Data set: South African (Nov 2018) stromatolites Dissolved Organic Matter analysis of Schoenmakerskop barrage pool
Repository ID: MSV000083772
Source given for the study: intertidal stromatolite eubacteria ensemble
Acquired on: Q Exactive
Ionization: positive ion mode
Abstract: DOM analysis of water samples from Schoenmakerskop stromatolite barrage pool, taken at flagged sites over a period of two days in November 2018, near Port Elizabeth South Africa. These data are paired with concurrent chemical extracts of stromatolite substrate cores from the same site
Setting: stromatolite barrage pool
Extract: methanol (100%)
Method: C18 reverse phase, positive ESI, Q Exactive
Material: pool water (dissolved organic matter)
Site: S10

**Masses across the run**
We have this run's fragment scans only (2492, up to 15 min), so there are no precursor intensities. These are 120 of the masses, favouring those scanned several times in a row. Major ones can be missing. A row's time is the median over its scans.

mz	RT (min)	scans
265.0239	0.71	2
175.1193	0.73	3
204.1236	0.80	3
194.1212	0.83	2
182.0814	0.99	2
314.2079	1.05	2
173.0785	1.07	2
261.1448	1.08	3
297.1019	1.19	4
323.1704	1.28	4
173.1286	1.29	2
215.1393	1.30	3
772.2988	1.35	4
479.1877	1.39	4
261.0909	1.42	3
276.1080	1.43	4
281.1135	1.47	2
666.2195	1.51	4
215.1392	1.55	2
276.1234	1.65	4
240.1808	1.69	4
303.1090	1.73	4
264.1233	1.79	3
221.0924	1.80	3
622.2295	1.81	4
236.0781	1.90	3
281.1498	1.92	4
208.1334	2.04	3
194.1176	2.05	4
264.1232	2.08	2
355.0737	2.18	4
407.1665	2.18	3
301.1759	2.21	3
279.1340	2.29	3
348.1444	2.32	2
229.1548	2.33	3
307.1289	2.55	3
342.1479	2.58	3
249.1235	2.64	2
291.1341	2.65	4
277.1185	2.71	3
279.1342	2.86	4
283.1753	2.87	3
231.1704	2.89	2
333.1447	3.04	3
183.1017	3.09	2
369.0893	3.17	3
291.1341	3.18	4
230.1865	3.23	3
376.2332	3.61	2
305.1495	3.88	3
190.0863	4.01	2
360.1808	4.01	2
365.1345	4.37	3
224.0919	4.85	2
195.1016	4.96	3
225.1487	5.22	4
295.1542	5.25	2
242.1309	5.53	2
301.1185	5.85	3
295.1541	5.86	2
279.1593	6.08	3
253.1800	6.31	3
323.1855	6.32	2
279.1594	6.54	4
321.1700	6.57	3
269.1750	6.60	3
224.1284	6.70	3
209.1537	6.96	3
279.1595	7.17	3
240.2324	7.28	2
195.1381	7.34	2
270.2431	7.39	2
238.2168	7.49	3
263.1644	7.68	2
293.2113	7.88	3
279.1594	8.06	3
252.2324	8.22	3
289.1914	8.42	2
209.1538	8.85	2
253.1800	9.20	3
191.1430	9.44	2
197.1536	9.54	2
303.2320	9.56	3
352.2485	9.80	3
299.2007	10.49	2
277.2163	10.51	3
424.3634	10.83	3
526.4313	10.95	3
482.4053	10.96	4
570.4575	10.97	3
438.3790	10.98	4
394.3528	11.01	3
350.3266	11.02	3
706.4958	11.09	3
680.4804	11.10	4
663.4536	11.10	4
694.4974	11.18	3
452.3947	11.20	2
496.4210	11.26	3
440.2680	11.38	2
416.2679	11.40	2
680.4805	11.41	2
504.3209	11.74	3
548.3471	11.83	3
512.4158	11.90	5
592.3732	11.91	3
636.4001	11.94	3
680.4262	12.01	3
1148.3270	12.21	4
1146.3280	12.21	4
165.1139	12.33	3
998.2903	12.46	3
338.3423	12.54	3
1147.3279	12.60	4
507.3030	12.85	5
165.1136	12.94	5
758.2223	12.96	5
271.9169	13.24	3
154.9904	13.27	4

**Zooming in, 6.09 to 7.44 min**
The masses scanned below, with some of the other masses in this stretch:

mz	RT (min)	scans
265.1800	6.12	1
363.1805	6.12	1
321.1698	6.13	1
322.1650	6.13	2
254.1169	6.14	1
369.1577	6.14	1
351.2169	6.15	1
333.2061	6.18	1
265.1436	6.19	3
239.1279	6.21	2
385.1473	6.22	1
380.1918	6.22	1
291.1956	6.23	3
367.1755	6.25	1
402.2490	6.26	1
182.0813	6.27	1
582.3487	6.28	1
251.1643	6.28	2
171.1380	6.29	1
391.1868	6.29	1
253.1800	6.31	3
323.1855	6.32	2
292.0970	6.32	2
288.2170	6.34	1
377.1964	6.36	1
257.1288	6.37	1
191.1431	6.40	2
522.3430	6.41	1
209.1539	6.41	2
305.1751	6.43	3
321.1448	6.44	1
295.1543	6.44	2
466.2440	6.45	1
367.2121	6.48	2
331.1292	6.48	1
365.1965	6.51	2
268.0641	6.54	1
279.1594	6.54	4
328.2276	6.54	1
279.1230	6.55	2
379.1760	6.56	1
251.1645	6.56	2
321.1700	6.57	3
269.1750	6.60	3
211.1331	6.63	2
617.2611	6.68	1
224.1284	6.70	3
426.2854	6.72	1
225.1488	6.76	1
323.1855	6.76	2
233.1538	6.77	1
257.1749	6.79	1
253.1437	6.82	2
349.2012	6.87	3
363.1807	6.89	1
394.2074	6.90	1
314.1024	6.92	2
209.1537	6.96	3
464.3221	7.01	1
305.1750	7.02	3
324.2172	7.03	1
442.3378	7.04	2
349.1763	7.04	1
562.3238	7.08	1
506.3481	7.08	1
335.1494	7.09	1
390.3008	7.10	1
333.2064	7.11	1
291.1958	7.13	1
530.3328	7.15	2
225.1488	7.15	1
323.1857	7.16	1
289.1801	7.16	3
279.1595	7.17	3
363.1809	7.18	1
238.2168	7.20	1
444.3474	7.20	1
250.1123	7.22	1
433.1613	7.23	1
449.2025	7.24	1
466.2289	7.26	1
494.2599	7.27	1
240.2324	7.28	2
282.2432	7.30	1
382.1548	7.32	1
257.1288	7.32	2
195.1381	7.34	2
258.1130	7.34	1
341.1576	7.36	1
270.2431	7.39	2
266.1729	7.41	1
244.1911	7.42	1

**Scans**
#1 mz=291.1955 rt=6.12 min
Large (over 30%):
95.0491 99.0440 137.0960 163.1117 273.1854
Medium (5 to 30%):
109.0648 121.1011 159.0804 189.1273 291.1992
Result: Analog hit: androstanedione | CC12CCC3C(CCC4CC(=O)CCC43C)C1CCC2=O | [M+H]+ | delta +1.9793 | +O -CH2. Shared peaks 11, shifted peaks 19. Formula C18H26O3, [M+H]+. Treat the relationship as a lead only.
Fragment ions:
- 273.1854 C18H25O2+ (loss of H2O)
- 189.1273 C13H17O+ (loss of C5H10O2)
- 163.1117 C11H15O+ (loss of C7H12O2)
- 159.0804 C11H11O+ (loss of C7H16O2)
- 137.0960 C9H13O+ (loss of C9H14O2)
- 109.0648 C7H9O+ (loss of C11H18O2)
- 99.0440 C5H7O2+ (loss of C13H20O)
- 95.0491 C6H7O+ (loss of C12H20O2)

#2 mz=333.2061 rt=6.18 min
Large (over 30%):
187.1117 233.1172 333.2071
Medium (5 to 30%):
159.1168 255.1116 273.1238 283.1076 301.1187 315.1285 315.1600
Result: Ion formula C20H29O4+; adduct and structure open.
Fragment ions:
- 333.2071 C20H29O4+ precursor
- 233.1172 C14H17O3+ (loss of C6H12O)
- 187.1117 C13H15O+ (loss of C7H14O3)
- 159.1168 C12H15+ (loss of C8H14O4)

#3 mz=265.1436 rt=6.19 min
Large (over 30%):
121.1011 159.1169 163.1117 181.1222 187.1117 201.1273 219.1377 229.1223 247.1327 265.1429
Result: Ion formula C15H21O4+; adduct and structure open.
Fragment ions:
- 265.1429 C15H21O4+ precursor
- 247.1327 C15H19O3+ (loss of H2O)
- 229.1223 C15H17O2+ (loss of 2 H2O)
- 219.1377 C14H19O2+ (loss of CH2O2)
- 201.1273 C14H17O+ (loss of CH2O2 + H2O)
- 187.1117 C13H15O+ (loss of C2H6O3)
- 181.1222 C11H17O2+ (loss of C4H4O2)
- 163.1117 C11H15O+ (loss of C4H6O3)
- 159.1169 C12H15+ (loss of C3H6O4)

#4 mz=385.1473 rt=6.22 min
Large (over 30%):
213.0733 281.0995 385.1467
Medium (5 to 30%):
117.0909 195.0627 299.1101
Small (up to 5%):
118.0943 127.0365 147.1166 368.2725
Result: C16H26NaO9+; most likely C16H26O9 as [M+Na]+. No structure assigned.
Ranked candidates for C16H26O9 [M+Na]+:
- CC(O)CC(=O)OC(C)CC(=O)OC(C)CC(=O)OC(C)CC(=O)O, p=0.46
- CCC(O)C(=O)OC(CC)C(=O)OC(CC)C(=O)OC(CC)C(=O)O, p=0.04
- other, p=0.50
Fragment ions:
- 385.1467 C16H26NaO9+ precursor
- 299.1101 C12H20NaO7+ (loss of C4H6O2)
- 281.0995 C12H18NaO6+ (loss of C4H8O3)
- 213.0733 C8H14NaO5+ (loss of C8H12O4)
- 195.0627 C8H12NaO4+ (loss of C8H14O5)
- 147.1166 C11H15+
- 127.0365 C4H8NaO3+
- 117.0909 C6H13O2+

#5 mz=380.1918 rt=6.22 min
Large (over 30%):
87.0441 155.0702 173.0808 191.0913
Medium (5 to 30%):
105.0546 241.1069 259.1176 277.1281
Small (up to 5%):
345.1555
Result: Appears at about the same time as scan 4, and together they fit one molecule, C16H26O9, as [M+Na]+ there and [M+NH4]+ here. Likely CC(O)CC(=O)OC(C)CC(=O)OC(C)CC(=O)OC(C)CC(=O)O (C16H26O9, [M+NH4]+). Likely class: Carboxylic acids and derivatives.
Ranked candidates for C16H26O9 [M+NH4]+:
- CC(O)CC(=O)OC(C)CC(=O)OC(C)CC(=O)OC(C)CC(=O)O, p=0.71
- other, p=0.29
Fragment ions:
- 277.1281 C12H21O7+ (loss of C4H9NO2)
- 259.1176 C12H19O6+ (loss of C4H11NO3)
- 191.0913 C8H15O5+ (loss of C8H15NO4)
- 173.0808 C8H13O4+
- 155.0702 C8H11O3+
- 105.0546 C4H9O3+
- 87.0441 C4H7O2+

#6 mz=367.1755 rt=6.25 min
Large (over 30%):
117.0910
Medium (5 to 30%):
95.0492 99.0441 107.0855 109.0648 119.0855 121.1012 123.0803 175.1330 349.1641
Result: Ion formula C19H27O7+; adduct and structure open.
Fragment ions:
- 349.1641 C19H25O6+ (loss of H2O)
- 175.1330 C9H19O3+ (loss of C10H8O4)
- 123.0803 C8H11O+
- 119.0855 C9H11+
- 117.0910 C6H13O2+
- 109.0648 C7H9O+
- 107.0855 C8H11+
- 99.0441 C5H7O2+
- 95.0492 C6H7O+

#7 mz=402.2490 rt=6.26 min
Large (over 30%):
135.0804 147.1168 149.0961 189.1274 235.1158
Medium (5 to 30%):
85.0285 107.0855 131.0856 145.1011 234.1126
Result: C20H36NO7+; most likely C20H32O7 as [M+NH4]+. No structure assigned.
Fragment ions:
- 189.1274 C13H17O+
- 149.0961 C10H13O+
- 147.1168 C11H15+
- 145.1011 C11H13+
- 135.0804 C9H11O+
- 131.0856 C10H11+
- 107.0855 C8H11+
- 85.0285 C4H5O2+

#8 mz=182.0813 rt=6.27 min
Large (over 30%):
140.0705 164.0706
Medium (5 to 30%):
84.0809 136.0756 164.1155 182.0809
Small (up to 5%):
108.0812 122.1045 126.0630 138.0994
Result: C9H12NO3+; most likely C9H11NO3 as [M+H]+. No structure assigned.
Fragment ions:
- 182.0809 C9H12NO3+ precursor
- 164.0706 C9H10NO2+ (loss of H2O)
- 140.0705 C7H10NO2+ (loss of C2H2O)
- 136.0756 C8H10NO+ (loss of CH2O2)
- 84.0809 C5H10N+ (loss of C4H2O3)

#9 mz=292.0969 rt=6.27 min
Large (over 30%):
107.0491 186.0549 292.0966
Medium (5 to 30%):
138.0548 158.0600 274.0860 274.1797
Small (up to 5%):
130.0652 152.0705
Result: C18H14NO3+; most likely C18H13NO3 as [M+H]+. No structure assigned.
Fragment ions:
- 292.0966 C18H14NO3+ precursor
- 274.0860 C18H12NO2+ (loss of H2O)
- 186.0549 C11H8NO2+ (loss of C7H6O)
- 158.0600 C10H8NO+ (loss of C8H6O2)
- 138.0548 C7H8NO2+ (loss of C11H6O)
- 107.0491 C7H7O+ (loss of C11H7NO2)

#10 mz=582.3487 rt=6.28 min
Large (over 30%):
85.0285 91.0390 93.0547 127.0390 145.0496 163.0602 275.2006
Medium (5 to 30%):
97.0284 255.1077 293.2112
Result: C27H52NO12+; most likely C27H48O12 as [M+NH4]+. No structure assigned.
Fragment ions:
- 293.2112 C18H29O3+
- 275.2006 C18H27O2+
- 255.1077 C9H19O8+
- 163.0602 C6H11O5+
- 145.0496 C6H9O4+
- 127.0390 C6H7O3+
- 97.0284 C5H5O2+
- 93.0547 C3H9O3+
- 91.0390 C3H7O3+
- 85.0285 C4H5O2+

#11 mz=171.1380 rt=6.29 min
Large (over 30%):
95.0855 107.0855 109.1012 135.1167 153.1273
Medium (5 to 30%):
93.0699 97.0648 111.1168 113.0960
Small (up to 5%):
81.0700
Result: C10H19O2+; most likely C10H18O2 as [M+H]+. No structure assigned.
Ranked candidates for C10H18O2 [M+H]+:
- 3-propan-2-ylheptane-2,6-dione, CC(=O)CCC(C(C)=O)C(C)C, p=0.21
- delta-Decalactone, CCCCCC1CCCC(=O)O1, p=0.08
- decane-2,9-dione, CC(=O)CCCCCCC(C)=O, p=0.04
- other, p=0.67
Fragment ions:
- 153.1273 C10H17O+ (loss of H2O)
- 135.1167 C10H15+ (loss of 2 H2O)
- 113.0960 C7H13O+ (loss of C3H6O)
- 111.1168 C8H15+ (loss of C2H4O2)
- 109.1012 C8H13+ (loss of C2H6O2)
- 107.0855 C8H11+
- 97.0648 C6H9O+ (loss of C4H10O)
- 95.0855 C7H11+ (loss of C3H8O2)
- 93.0699 C7H9+
- 81.0700 C6H9+ (loss of C4H10O2)

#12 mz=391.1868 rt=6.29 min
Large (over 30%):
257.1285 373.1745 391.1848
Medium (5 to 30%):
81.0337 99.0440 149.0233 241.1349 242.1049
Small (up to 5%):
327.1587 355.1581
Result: C20H27N2O6+; most likely C20H26N2O6 as [M+H]+. No structure assigned.
Fragment ions:
- 391.1848 C20H27N2O6+ precursor
- 373.1745 C20H25N2O5+ (loss of H2O)
- 257.1285 C15H17N2O2+ (loss of C5H10O4)
- 242.1049 C14H14N2O2+•
- 149.0233 C8H5O3+
- 99.0440 C5H7O2+
- 81.0337 C5H5O+

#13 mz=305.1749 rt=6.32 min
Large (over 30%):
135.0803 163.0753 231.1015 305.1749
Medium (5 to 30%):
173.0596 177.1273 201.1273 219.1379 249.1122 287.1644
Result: Ion formula C18H25O4+; adduct and structure open.
Fragment ions:
- 305.1749 C18H25O4+ precursor
- 287.1644 C18H23O3+ (loss of H2O)
- 249.1122 C14H17O4+ (loss of C4H8)
- 231.1015 C14H15O3+ (loss of C4H10O)
- 219.1379 C14H19O2+ (loss of C4H6O2)
- 201.1273 C14H17O+ (loss of C4H8O3)
- 177.1273 C12H17O+ (loss of C6H8O3)
- 173.0596 C11H9O2+ (loss of C7H16O2)
- 163.0753 C10H11O2+ (loss of C8H14O2)
- 135.0803 C9H11O+ (loss of C9H14O3)

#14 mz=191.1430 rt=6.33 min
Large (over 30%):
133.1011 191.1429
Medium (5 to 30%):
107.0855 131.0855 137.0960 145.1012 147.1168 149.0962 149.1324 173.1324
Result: Ion formula C13H19O+; adduct and structure open.
Fragment ions:
- 191.1429 C13H19O+ precursor
- 173.1324 C13H17+ (loss of H2O)
- 149.1324 C11H17+ (loss of C2H2O)
- 149.0962 C10H13O+ (loss of C3H6)
- 147.1168 C11H15+ (loss of C2H4O)
- 145.1012 C11H13+ (loss of C2H6O)
- 137.0960 C9H13O+ (loss of C4H6)
- 131.0855 C10H11+ (loss of C3H8O)
- 107.0855 C8H11+ (loss of C5H8O)

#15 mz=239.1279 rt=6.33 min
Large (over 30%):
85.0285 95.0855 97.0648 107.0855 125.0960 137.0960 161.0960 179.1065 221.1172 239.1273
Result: C13H19O4+; most likely C13H18O4 as [M+H]+. No structure assigned.
Fragment ions:
- 239.1273 C13H19O4+ precursor
- 221.1172 C13H17O3+ (loss of H2O)
- 179.1065 C11H15O2+ (loss of C2H4O2)
- 161.0960 C11H13O+ (loss of C2H6O3)
- 137.0960 C9H13O+ (loss of C4H6O3)
- 125.0960 C8H13O+ (loss of C5H6O3)
- 107.0855 C8H11+ (loss of C5H8O4)
- 97.0648 C6H9O+ (loss of C7H10O3)
- 95.0855 C7H11+ (loss of C6H8O4)
- 85.0285 C4H5O2+ (loss of C9H14O2)

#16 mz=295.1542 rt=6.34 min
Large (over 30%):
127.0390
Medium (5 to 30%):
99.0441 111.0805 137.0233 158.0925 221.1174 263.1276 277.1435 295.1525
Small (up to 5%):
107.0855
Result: C16H23O5+; most likely C16H22O5 as [M+H]+. No structure assigned.
Fragment ions:
- 295.1525 C16H23O5+ precursor
- 277.1435 C16H21O4+ (loss of H2O)
- 263.1276 C15H19O4+ (loss of CH4O)
- 221.1174 C13H17O3+ (loss of C3H6O2)
- 137.0233 C7H5O3+ (loss of C9H18O2)
- 127.0390 C6H7O3+ (loss of C10H16O2)
- 111.0805 C7H11O+ (loss of C9H12O4)
- 107.0855 C8H11+ (loss of C8H12O5)
- 99.0441 C5H7O2+ (loss of C11H16O3)

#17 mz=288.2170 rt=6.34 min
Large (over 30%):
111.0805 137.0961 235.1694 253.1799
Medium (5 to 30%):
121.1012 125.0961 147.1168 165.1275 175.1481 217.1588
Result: Ion formula C15H30NO4+; adduct and structure open.
Fragment ions:
- 253.1799 C15H25O3+ (loss of H2O + NH3)
- 235.1694 C15H23O2+ (loss of 2 H2O + NH3)
- 217.1588 C15H21O+
- 175.1481 C13H19+
- 147.1168 C11H15+
- 137.0961 C9H13O+
- 125.0961 C8H13O+ (loss of C7H17NO3)
- 111.0805 C7H11O+ (loss of C8H19NO3)

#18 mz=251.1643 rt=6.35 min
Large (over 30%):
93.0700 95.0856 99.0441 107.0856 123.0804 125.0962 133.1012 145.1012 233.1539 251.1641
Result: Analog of Rupestonic acid (C=C(C(=O)O)C1CCC(C)C2CC(=O)C(C)=C2C1); mass difference +2.0157, +H2. (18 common, 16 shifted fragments) Formula C15H22O3, [M+H]+. The link is tentative.
Fragment ions:
- 251.1641 C15H23O3+ precursor
- 233.1539 C15H21O2+ (loss of H2O)
- 145.1012 C11H13+ (loss of C4H10O3)
- 125.0962 C8H13O+ (loss of C7H10O2)
- 123.0804 C8H11O+ (loss of C7H12O2)
- 107.0856 C8H11+ (loss of C7H12O3)
- 95.0856 C7H11+ (loss of C8H12O3)
- 93.0700 C7H9+ (loss of C8H14O3)

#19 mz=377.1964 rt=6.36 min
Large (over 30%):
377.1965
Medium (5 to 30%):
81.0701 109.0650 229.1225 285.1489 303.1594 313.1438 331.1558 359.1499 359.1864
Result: Tentative composition C21H29O6+.
Fragment ions:
- 377.1965 C21H29O6+ precursor
- 359.1864 C21H27O5+ (loss of H2O)
- 313.1438 C19H21O4+
- 303.1594 C18H23O4+ (loss of C3H6O2)
- 285.1489 C18H21O3+ (loss of C3H8O3)
- 229.1225 C15H17O2+ (loss of C6H12O4)
- 109.0650 C7H9O+
- 81.0701 C6H9+

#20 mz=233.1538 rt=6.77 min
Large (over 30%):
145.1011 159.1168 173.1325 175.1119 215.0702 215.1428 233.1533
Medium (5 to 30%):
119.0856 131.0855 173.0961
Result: Ion formula C15H21O2+; adduct and structure open.
Fragment ions:
- 233.1533 C15H21O2+ precursor
- 215.1428 C15H19O+ (loss of H2O)
- 175.1119 C12H15O+ (loss of C3H6O)
- 173.1325 C13H17+ (loss of C2H4O2)
- 173.0961 C12H13O+ (loss of C3H8O)
- 159.1168 C12H15+ (loss of C3H6O2)
- 145.1011 C11H13+ (loss of C4H8O2)
- 131.0855 C10H11+ (loss of C5H10O2)
- 119.0856 C9H11+ (loss of C6H10O2)

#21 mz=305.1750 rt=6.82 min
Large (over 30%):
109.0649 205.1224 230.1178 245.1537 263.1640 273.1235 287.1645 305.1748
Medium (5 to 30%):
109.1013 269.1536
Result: Ion formula C18H25O4+; adduct and structure open.
Fragment ions:
- 305.1748 C18H25O4+ precursor
- 287.1645 C18H23O3+ (loss of H2O)
- 269.1536 C18H21O2+ (loss of 2 H2O)
- 263.1640 C16H23O3+ (loss of C2H2O)
- 245.1537 C16H21O2+ (loss of C2H4O2)
- 205.1224 C13H17O2+ (loss of C5H8O2)
- 109.1013 C8H13+ (loss of C10H12O4)
- 109.0649 C7H9O+ (loss of C11H16O3)

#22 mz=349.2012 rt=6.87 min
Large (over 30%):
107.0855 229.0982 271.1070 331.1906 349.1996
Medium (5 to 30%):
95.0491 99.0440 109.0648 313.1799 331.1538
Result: C20H29O5+; most likely C20H28O5 as [M+H]+. No structure assigned.
Fragment ions:
- 349.1996 C20H29O5+ precursor
- 331.1906 C20H27O4+ (loss of H2O)
- 313.1799 C20H25O3+ (loss of 2 H2O)
- 109.0648 C7H9O+
- 107.0855 C8H11+
- 99.0440 C5H7O2+
- 95.0491 C6H7O+

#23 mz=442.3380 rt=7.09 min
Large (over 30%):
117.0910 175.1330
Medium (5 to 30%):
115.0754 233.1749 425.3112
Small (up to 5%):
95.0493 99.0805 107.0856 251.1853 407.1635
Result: [M+NH4]+ of C21H44O8; probably PPG (7), CC(O)COC(C)COC(C)COC(C)COC(C)COC(C)COC(C)CO or a near isomer. Likely class: Organooxygen compounds.
Ranked candidates for C21H44O8 [M+NH4]+:
- PPG (7), CC(O)COC(C)COC(C)COC(C)COC(C)COC(C)COC(C)CO, p=0.43
- OCCCOCCCOCCCOCCCOCCCOCCCOCCCO, p=0.10
- CC(O)COCC(C)OCC(C)OCC(C)OCC(C)OCC(C)OCC(C)O, p=0.07
- other, p=0.40
Fragment ions:
- 425.3112 C21H45O8+ (loss of NH3)
- 251.1853 C12H27O5+ (loss of C9H21NO3)
- 233.1749 C12H25O4+
- 175.1330 C9H19O3+
- 117.0910 C6H13O2+
- 115.0754 C6H11O2+
- 99.0805 C6H11O+
- 95.0493 C6H7O+

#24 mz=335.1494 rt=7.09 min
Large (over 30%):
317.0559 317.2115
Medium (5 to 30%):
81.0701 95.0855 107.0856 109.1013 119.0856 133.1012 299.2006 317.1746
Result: Tentative composition C18H23O6+.
Fragment ions:
- 119.0856 C9H11+
- 109.1013 C8H13+
- 107.0856 C8H11+
- 95.0855 C7H11+
- 81.0701 C6H9+

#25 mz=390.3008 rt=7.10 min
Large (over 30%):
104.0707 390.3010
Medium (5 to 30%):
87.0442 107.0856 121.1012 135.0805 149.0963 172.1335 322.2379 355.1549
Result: C24H40NO3+; most likely C24H39NO3 as [M+H]+. No structure assigned.
Fragment ions:
- 390.3010 C24H40NO3+ precursor
- 322.2379 C19H32NO3+ (loss of C5H8)
- 172.1335 C9H18NO2+
- 149.0963 C10H13O+
- 135.0805 C9H11O+
- 107.0856 C8H11+
- 104.0707 C4H10NO2+
- 87.0442 C4H7O2+

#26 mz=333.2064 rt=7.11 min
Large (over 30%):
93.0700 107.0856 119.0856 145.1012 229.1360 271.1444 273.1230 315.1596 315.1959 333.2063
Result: Ion formula C20H29O4+; adduct and structure open.
Fragment ions:
- 333.2063 C20H29O4+ precursor
- 315.1959 C20H27O3+ (loss of H2O)
- 145.1012 C11H13+ (loss of C9H16O4)
- 119.0856 C9H11+
- 107.0856 C8H11+
- 93.0700 C7H9+

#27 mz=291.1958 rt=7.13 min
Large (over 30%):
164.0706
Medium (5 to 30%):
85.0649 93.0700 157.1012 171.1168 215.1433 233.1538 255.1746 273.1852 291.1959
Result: Ion formula C18H27O3+; adduct and structure open.
Fragment ions:
- 291.1959 C18H27O3+ precursor
- 273.1852 C18H25O2+ (loss of H2O)
- 255.1746 C18H23O+ (loss of 2 H2O)
- 233.1538 C15H21O2+ (loss of C3H6O)
- 215.1433 C15H19O+ (loss of C3H8O2)
- 171.1168 C13H15+ (loss of C5H12O3)
- 157.1012 C12H13+ (loss of C6H14O3)
- 93.0700 C7H9+ (loss of C11H18O3)
- 85.0649 C5H9O+

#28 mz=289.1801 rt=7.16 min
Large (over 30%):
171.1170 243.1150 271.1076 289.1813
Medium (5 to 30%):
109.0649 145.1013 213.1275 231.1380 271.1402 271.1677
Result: Ion formula C18H25O3+; adduct and structure open.
Fragment ions:
- 289.1813 C18H25O3+ precursor
- 231.1380 C15H19O2+ (loss of C3H6O)
- 213.1275 C15H17O+ (loss of C3H8O2)
- 171.1170 C13H15+ (loss of C5H10O3)
- 145.1013 C11H13+ (loss of C7H12O3)
- 109.0649 C7H9O+ (loss of C11H16O2)

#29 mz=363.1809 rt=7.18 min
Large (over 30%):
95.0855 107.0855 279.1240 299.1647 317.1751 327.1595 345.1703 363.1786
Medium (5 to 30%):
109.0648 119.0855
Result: C20H27O6+; most likely C20H26O6 as [M+H]+. No structure assigned.
Fragment ions:
- 363.1786 C20H27O6+ precursor
- 345.1703 C20H25O5+ (loss of H2O)
- 327.1595 C20H23O4+ (loss of 2 H2O)
- 317.1751 C19H25O4+ (loss of CH2O2)
- 299.1647 C19H23O3+ (loss of CH2O2 + H2O)
- 119.0855 C9H11+
- 109.0648 C7H9O+
- 107.0855 C8H11+
- 95.0855 C7H11+

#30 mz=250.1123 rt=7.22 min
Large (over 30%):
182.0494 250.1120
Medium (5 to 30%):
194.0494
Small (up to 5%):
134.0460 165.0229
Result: [M+H]+ of C11H15N5S; best candidate, uncertain: N-(3-methylbut-2-enyl)-2-methylsulfanyl-7H-purin-6-amine, CSc1nc(NCC=C(C)C)c2[nH]cnc2n1.
Ranked candidates for C11H15N5S [M+H]+:
- N-(3-methylbut-2-enyl)-2-methylsulfanyl-7H-purin-6-amine, CSc1nc(NCC=C(C)C)c2[nH]cnc2n1, p=0.61
- other, p=0.39
Fragment ions:
- 250.1120 C11H16N5S+ precursor
- 194.0494 C7H8N5S+ (loss of C4H8)
- 182.0494 C6H8N5S+ (loss of C5H8)
- 134.0460 C5H4N5+ (loss of C6H12S)

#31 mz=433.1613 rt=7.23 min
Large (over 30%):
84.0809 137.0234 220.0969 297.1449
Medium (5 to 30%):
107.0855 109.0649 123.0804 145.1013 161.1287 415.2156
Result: [M+H]+ of C21H24N2O8; best candidate, uncertain: methyl (2S)-2,6-bis[(2,3-dihydroxybenzoyl)amino]hexanoate, COC(=O)C(CCCCNC(=O)c1cccc(O)c1O)NC(=O)c1cccc(O)c1O. Likely class: Benzene and substituted derivatives. A better scan would help confirm this.
Ranked candidates for C21H24N2O8 [M+H]+:
- methyl (2S)-2,6-bis[(2,3-dihydroxybenzoyl)amino]hexanoate, COC(=O)C(CCCCNC(=O)c1cccc(O)c1O)NC(=O)c1cccc(O)c1O, p=0.65
- methyl 2,6-bis[(3,4-dihydroxybenzoyl)amino]hexanoate, COC(=O)C(CCCCNC(=O)c1ccc(O)c(O)c1)NC(=O)c1ccc(O)c(O)c1, p=0.03
- other, p=0.32
Fragment ions:
- 297.1449 C14H21N2O5+ (loss of C7H4O3)
- 220.0969 C12H14NO3+
- 161.1287 C7H17N2O2+
- 145.1013 C11H13+
- 137.0234 C7H5O3+
- 123.0804 C8H11O+
- 109.0649 C7H9O+
- 107.0855 C8H11+
- 84.0809 C5H10N+

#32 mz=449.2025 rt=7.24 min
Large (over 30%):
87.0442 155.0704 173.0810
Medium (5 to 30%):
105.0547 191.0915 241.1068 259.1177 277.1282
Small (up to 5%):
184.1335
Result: [M+H]+ of C20H32O11; a weak lead is CC(O)CC(=O)OC(C)CC(=O)OC(C)CC(=O)OC(C)CC(=O)OC(C)CC(=O)O or something close to it. Likely class: Carboxylic acids and derivatives.
Ranked candidates for C20H32O11 [M+H]+:
- CC(O)CC(=O)OC(C)CC(=O)OC(C)CC(=O)OC(C)CC(=O)OC(C)CC(=O)O, p=0.31
- other, p=0.69
Fragment ions:
- 277.1282 C12H21O7+ (loss of C8H12O4)
- 259.1177 C12H19O6+ (loss of C8H14O5)
- 241.1068 C12H17O5+
- 191.0915 C8H15O5+
- 173.0810 C8H13O4+
- 155.0704 C8H11O3+
- 105.0547 C4H9O3+
- 87.0442 C4H7O2+

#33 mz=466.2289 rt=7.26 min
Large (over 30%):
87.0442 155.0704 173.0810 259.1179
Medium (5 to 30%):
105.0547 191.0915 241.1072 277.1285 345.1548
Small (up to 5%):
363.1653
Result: Appears at about the same time as scan 32, and together they fit one molecule, C20H32O11, as [M+H]+ there and [M+NH4]+ here. Likely CC(O)CC(=O)OC(C)CC(=O)OC(C)CC(=O)OC(C)CC(=O)OC(C)CC(=O)O (C20H32O11, [M+NH4]+). Likely class: Carboxylic acids and derivatives.
Ranked candidates for C20H32O11 [M+NH4]+:
- CC(O)CC(=O)OC(C)CC(=O)OC(C)CC(=O)OC(C)CC(=O)OC(C)CC(=O)O, p=0.74
- other, p=0.26
Fragment ions:
- 363.1653 C16H27O9+ (loss of C4H9NO2)
- 345.1548 C16H25O8+ (loss of C4H11NO3)
- 277.1285 C12H21O7+ (loss of C8H15NO4)
- 259.1179 C12H19O6+
- 241.1072 C12H17O5+
- 191.0915 C8H15O5+
- 173.0810 C8H13O4+
- 155.0704 C8H11O3+
- 105.0547 C4H9O3+
- 87.0442 C4H7O2+

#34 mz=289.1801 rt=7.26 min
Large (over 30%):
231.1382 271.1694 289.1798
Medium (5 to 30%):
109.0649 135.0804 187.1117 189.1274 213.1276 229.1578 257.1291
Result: Ion formula C18H25O3+; adduct and structure open.
Fragment ions:
- 289.1798 C18H25O3+ precursor
- 271.1694 C18H23O2+ (loss of H2O)
- 231.1382 C15H19O2+ (loss of C3H6O)
- 229.1578 C16H21O+ (loss of C2H4O2)
- 213.1276 C15H17O+ (loss of C3H8O2)
- 189.1274 C13H17O+ (loss of C5H8O2)
- 187.1117 C13H15O+ (loss of C5H10O2)
- 135.0804 C9H11O+ (loss of C9H14O2)
- 109.0649 C7H9O+ (loss of C11H16O2)

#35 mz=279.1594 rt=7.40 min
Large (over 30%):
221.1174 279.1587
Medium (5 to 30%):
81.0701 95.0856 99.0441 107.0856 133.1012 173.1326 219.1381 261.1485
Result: C16H23O4+; most likely C16H22O4 as [M+H]+. No structure assigned.
Fragment ions:
- 279.1587 C16H23O4+ precursor
- 261.1485 C16H21O3+ (loss of H2O)
- 221.1174 C13H17O3+ (loss of C3H6O)
- 219.1381 C14H19O2+ (loss of C2H4O2)
- 173.1326 C13H17+ (loss of C3H6O4)
- 107.0856 C8H11+ (loss of C8H12O4)
- 99.0441 C5H7O2+ (loss of C11H16O2)
- 95.0856 C7H11+ (loss of C9H12O4)
- 81.0701 C6H9+ (loss of C10H14O4)

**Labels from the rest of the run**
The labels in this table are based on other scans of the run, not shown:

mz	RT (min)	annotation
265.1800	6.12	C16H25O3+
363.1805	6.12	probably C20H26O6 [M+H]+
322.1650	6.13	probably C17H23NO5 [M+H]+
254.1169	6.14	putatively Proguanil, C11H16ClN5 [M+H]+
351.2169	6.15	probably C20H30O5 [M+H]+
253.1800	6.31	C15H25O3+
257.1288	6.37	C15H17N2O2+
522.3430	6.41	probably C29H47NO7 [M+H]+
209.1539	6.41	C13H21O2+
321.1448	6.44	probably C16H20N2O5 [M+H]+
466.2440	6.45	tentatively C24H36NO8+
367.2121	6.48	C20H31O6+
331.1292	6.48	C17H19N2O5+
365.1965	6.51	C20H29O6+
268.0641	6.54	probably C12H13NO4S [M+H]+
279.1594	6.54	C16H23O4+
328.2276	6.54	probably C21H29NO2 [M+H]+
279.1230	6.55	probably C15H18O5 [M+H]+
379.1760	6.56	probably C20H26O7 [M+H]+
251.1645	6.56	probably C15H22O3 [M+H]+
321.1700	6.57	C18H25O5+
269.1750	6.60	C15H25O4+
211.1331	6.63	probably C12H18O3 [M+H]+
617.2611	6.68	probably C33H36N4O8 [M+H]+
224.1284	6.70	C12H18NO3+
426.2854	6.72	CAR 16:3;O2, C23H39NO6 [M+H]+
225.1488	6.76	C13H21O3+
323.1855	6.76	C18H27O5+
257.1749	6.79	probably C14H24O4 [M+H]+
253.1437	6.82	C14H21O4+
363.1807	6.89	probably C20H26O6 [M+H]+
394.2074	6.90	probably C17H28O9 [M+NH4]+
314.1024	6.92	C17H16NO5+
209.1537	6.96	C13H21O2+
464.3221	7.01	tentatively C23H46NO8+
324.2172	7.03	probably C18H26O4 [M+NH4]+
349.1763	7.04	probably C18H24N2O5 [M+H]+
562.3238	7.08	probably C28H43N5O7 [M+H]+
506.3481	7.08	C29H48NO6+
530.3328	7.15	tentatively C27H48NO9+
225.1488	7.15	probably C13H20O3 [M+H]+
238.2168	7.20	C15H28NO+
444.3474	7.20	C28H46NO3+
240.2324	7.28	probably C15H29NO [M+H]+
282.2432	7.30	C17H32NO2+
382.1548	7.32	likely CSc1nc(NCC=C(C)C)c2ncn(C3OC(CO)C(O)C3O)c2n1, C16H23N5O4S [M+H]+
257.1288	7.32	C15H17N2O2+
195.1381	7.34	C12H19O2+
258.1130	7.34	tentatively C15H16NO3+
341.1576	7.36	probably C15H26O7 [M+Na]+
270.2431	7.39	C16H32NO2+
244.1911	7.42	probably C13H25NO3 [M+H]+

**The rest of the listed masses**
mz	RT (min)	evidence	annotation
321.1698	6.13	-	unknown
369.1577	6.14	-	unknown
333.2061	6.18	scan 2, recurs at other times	C20H29O4+ (perhaps background, or a peak's tail)
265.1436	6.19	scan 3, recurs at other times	C15H21O4+ (perhaps background, or a peak's tail)
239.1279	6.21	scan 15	probably C13H18O4 [M+H]+
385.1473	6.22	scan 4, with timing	probably [M+Na]+ of the molecule that gives 380.1918 (C16H26O9)
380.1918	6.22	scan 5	likely CC(O)CC(=O)OC(C)CC(=O)OC(C)CC(=O)OC(C)CC(=O)O, C16H26O9 [M+NH4]+
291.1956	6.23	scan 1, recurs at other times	probably C18H26O3 [M+H]+ (perhaps background, or a peak's tail)
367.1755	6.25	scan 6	C19H27O7+
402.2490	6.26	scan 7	probably C20H32O7 [M+NH4]+
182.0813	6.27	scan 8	probably C9H11NO3 [M+H]+
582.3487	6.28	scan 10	probably C27H48O12 [M+NH4]+
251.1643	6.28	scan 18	probably C15H22O3 [M+H]+
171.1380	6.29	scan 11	probably C10H18O2 [M+H]+
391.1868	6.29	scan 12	probably C20H26N2O6 [M+H]+
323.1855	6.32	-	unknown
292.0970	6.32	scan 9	probably C18H13NO3 [M+H]+
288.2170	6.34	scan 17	C15H30NO4+
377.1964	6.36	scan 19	tentatively C21H29O6+
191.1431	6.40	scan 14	C13H19O+
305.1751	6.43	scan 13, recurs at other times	C18H25O4+ (perhaps background, or a peak's tail)
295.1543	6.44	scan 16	probably C16H22O5 [M+H]+
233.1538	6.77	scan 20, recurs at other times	C15H21O2+ (perhaps background, or a peak's tail)
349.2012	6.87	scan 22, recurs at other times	probably C20H28O5 [M+H]+ (perhaps background, or a peak's tail)
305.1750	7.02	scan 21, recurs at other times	C18H25O4+ (perhaps background, or a peak's tail)
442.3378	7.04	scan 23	likely PPG (7) or an isomer, C21H44O8 [M+NH4]+, usually a lab contaminant
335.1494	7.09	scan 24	tentatively C18H23O6+
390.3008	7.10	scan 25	probably C24H39NO3 [M+H]+
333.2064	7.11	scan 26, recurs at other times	C20H29O4+ (perhaps background, or a peak's tail)
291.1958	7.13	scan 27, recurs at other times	C18H27O3+ (perhaps background, or a peak's tail)
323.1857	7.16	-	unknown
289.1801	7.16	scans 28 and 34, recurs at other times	C18H25O3+ (perhaps background, or a peak's tail)
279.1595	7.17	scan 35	probably C16H22O4 [M+H]+
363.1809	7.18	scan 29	probably C20H26O6 [M+H]+
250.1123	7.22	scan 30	tentatively N-(3-methylbut-2-enyl)-2-methylsulfanyl-7H-purin-6-amine, C11H15N5S [M+H]+
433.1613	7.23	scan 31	tentatively methyl (2S)-2,6-bis[(2,3-dihydroxybenzoyl)amino]hexanoate, C21H24N2O8 [M+H]+
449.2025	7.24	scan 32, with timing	probably [M+H]+ of the molecule that gives 466.2289 (C20H32O11)
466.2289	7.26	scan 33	likely CC(O)CC(=O)OC(C)CC(=O)OC(C)CC(=O)OC(C)CC(=O)OC(C)CC(=O)O, C20H32O11 [M+NH4]+
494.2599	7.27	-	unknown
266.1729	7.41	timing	probably [M+Na]+ of the molecule that gives 244.1911 (C13H25NO3)

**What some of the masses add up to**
- At 6.22 min, 2 masses probably come from one molecule, likely CC(O)CC(=O)OC(C)CC(=O)OC(C)CC(=O)OC(C)CC(=O)O (C16H26O9): 380.1918 [M+NH4]+ and 385.1473 [M+Na]+.
- At 7.26 min, 2 masses probably come from one molecule, likely CC(O)CC(=O)OC(C)CC(=O)OC(C)CC(=O)OC(C)CC(=O)OC(C)CC(=O)O (C20H32O11): 466.2289 [M+NH4]+ and 449.2025 [M+H]+.
- At 7.42 min, 2 masses probably come from one molecule, C13H25NO3: 244.1911 [M+H]+ and 266.1729 [M+Na]+.